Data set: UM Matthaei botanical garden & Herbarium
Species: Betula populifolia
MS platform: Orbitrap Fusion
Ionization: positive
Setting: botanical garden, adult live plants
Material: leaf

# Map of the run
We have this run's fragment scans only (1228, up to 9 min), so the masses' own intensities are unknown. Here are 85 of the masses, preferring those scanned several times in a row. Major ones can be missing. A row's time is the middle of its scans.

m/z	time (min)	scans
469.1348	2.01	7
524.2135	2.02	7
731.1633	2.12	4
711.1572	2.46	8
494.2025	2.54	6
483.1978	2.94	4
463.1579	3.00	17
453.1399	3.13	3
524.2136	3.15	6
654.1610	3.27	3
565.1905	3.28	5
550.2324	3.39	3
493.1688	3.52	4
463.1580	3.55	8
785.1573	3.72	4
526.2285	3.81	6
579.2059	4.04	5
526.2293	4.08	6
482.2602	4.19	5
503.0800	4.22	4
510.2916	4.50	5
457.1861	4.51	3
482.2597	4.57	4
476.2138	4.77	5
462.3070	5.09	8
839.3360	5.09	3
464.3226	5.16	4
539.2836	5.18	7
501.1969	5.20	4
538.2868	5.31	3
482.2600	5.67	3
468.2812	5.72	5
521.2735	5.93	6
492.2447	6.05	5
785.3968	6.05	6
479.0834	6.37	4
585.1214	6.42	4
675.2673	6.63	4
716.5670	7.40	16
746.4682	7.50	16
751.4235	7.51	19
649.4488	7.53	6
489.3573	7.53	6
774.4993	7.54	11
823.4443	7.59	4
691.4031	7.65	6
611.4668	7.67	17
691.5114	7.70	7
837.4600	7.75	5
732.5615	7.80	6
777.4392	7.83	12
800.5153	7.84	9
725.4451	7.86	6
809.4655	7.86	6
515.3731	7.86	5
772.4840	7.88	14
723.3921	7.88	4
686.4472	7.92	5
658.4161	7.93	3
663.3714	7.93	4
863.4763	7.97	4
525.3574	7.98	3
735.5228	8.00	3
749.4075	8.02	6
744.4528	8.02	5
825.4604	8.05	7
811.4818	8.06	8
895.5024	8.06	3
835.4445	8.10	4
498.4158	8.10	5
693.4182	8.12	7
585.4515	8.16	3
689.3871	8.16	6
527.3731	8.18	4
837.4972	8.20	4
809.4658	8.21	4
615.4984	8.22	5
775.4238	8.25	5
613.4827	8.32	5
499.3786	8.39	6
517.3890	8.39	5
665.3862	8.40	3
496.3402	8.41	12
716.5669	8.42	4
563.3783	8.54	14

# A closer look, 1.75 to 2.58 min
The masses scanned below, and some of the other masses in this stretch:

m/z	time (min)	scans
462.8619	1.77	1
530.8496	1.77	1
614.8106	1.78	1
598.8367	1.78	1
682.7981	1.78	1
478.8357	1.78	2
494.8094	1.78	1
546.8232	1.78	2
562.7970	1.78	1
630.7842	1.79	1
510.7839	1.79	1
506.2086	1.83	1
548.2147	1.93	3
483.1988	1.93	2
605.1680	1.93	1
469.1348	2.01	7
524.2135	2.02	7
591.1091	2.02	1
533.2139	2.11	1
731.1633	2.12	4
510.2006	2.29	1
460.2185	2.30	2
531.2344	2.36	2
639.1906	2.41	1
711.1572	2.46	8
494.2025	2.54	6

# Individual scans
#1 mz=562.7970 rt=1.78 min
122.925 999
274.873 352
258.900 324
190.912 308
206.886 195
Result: Reads as inorganic or metal-containing ion. Confidence 0.80.

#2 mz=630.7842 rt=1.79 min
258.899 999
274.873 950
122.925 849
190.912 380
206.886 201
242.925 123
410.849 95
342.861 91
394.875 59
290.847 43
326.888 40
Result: Reads as inorganic or metal-containing ion. Confidence 0.80.

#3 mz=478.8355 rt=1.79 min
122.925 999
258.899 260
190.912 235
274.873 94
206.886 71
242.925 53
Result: Reads as inorganic or metal-containing ion. Confidence 0.80.

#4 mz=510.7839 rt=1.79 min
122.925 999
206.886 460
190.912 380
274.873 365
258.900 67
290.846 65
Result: Reads as inorganic or metal-containing ion. Confidence 0.80.

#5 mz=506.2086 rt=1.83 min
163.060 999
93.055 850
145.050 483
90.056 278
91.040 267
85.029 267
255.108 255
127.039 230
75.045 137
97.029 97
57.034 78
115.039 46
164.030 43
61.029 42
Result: Best ion formula, uncertain: C18H36NO15+. Confidence 0.83.
Peak formulas, by exact mass: 57.034 C3H5O+; 61.029 C2H5O2+; 75.045 C3H7O2+; 85.029 C4H5O2+; 91.040 C3H7O3+; 93.055 C3H9O3+; 97.029 C5H5O2+; 115.039 C5H7O3+; 127.039 C6H7O3+; 145.050 C6H9O4+; 163.060 C6H11O5+; 255.108 C9H19O8+

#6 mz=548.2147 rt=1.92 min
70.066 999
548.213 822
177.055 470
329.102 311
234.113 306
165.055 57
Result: Ion C27H34NO11+, likely [M+H]+ of C27H33NO11; structure open. Confidence 0.97. Likely class: Flavonoids.
Peak formulas, by exact mass: 70.066 C4H8N+; 165.055 C9H9O3+; 177.055 C10H9O3+; 234.113 C13H16NO3+; 329.102 C18H17O6+; 548.213 C27H34NO11+ precursor

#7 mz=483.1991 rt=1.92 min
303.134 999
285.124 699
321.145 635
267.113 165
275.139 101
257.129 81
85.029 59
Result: Ion C22H31N2O10+, likely [M+H]+ of C22H30N2O10; structure open. Confidence 0.75.
Peak formulas, by exact mass: 85.029 C4H5O2+; 257.129 C15H17N2O2+; 275.139 C15H19N2O3+; 285.124 C16H17N2O3+; 303.134 C16H19N2O4+; 321.145 C16H21N2O5+

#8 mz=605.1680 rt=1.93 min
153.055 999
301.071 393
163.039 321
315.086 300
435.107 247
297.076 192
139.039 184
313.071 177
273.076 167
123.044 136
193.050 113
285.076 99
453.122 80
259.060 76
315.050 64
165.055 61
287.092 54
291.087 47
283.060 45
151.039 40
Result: Ion C32H29O12+, likely [M+H]+ of C32H28O12; structure open. Confidence 0.89. Likely class: Flavonoids.
Peak formulas, by exact mass: 123.044 C7H7O2+; 139.039 C7H7O3+; 151.039 C8H7O3+; 153.055 C8H9O3+; 163.039 C9H7O3+; 165.055 C9H9O3+; 193.050 C10H9O4+; 259.060 C14H11O5+; 273.076 C15H13O5+; 283.060 C16H11O5+; 285.076 C16H13O5+; 287.092 C16H15O5+; 291.087 C15H15O6+; 297.076 C17H13O5+; 301.071 C16H13O6+; 313.071 C17H13O6+; 315.050 C16H11O7+; 315.086 C17H15O6+; 435.107 C24H19O8+

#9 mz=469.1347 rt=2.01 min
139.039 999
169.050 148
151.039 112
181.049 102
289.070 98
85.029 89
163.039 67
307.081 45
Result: Ion C21H25O12+, likely [M+H]+ of C21H24O12; structure open. Confidence 0.99. Likely class: Flavonoids.
Peak formulas, by exact mass: 85.029 C4H5O2+; 139.039 C7H7O3+; 151.039 C8H7O3+; 163.039 C9H7O3+; 169.050 C8H9O4+; 181.049 C9H9O4+; 289.070 C15H13O6+; 307.081 C15H15O7+

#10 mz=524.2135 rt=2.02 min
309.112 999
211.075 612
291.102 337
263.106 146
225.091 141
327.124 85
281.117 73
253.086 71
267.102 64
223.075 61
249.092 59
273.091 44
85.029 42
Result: Ion C25H34NO11+, likely [M+NH4]+ of C25H30O11; structure open. Some main peaks are unassigned, so the spectrum may be mixed.

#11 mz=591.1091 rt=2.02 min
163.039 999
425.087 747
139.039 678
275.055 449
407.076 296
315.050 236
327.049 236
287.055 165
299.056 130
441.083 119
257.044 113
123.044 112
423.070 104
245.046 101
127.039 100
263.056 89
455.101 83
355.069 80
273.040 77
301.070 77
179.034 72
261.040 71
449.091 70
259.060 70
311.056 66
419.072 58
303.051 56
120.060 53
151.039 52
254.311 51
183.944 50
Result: Small ions: 127.039 C6H7O3+. Formula candidates: C25H23N2O15+ 0.17.

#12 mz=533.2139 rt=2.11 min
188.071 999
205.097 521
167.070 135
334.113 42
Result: Ion C26H33N2O10+, likely [M+H]+ of C26H32N2O10; structure open. Confidence 0.77.
Peak formulas, by exact mass: 167.070 C9H11O3+; 188.071 C11H10NO2+; 205.097 C11H13N2O2+; 334.113 C13H20NO9+

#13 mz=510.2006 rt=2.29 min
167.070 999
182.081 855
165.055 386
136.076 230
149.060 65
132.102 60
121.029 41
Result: Formula candidates: C21H36NO11S+ 0.37.

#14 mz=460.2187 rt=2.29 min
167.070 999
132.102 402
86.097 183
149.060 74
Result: Formula candidates: C21H34NO10+ 0.70; C22H38NO5S2+ 0.18. If C21H34NO10+: fragments: 167.070 C9H11O3+, 149.060 C9H9O2+.

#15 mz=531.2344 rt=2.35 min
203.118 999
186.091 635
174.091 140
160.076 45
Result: Formula candidates: C27H35N2O9+ 0.29.

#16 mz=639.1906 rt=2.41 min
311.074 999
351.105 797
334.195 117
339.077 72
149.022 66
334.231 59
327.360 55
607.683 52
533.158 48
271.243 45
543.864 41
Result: Best ion formula, uncertain: C27H36NaO16+. Confidence 0.61.
Peak formulas, by exact mass: 149.022 C6H6NaO3+; 271.243 C20H31+; 311.074 C12H16NaO8+; 334.195 C23H26O2+•; 339.077 C8H19O14+; 351.105 C15H20NaO8+

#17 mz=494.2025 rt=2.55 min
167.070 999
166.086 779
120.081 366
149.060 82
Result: Ion formula C24H32NO10+; adduct and structure open. Confidence 0.96.
Peak formulas, by exact mass: 120.081 C8H10N+; 149.060 C9H9O2+; 166.086 C9H12NO2+; 167.070 C9H11O3+

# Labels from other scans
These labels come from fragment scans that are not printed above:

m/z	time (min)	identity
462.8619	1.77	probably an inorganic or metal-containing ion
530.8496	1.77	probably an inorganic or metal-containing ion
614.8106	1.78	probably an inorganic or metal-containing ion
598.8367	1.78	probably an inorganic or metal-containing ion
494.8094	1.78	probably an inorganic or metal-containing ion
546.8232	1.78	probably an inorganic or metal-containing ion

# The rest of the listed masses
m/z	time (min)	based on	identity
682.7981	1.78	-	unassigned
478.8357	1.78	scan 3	probably an inorganic or metal-containing ion
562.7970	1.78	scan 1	probably an inorganic or metal-containing ion
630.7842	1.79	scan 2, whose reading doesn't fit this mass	unassigned
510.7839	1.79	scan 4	probably an inorganic or metal-containing ion
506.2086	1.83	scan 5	tentatively C18H36NO15+
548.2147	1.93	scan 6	probably C27H33NO11 [M+H]+
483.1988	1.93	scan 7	probably C22H30N2O10 [M+H]+
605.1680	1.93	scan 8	probably C32H28O12 [M+H]+
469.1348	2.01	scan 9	probably C21H24O12 [M+H]+
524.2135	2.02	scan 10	probably C25H30O11 [M+NH4]+ (the spectrum may be mixed)
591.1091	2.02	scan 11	unassigned
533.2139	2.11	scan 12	probably C26H32N2O10 [M+H]+
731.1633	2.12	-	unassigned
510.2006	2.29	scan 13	unassigned
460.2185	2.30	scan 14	unassigned
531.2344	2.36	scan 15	unassigned
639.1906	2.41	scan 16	tentatively C27H36NaO16+
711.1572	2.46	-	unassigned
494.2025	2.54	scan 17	C24H32NO10+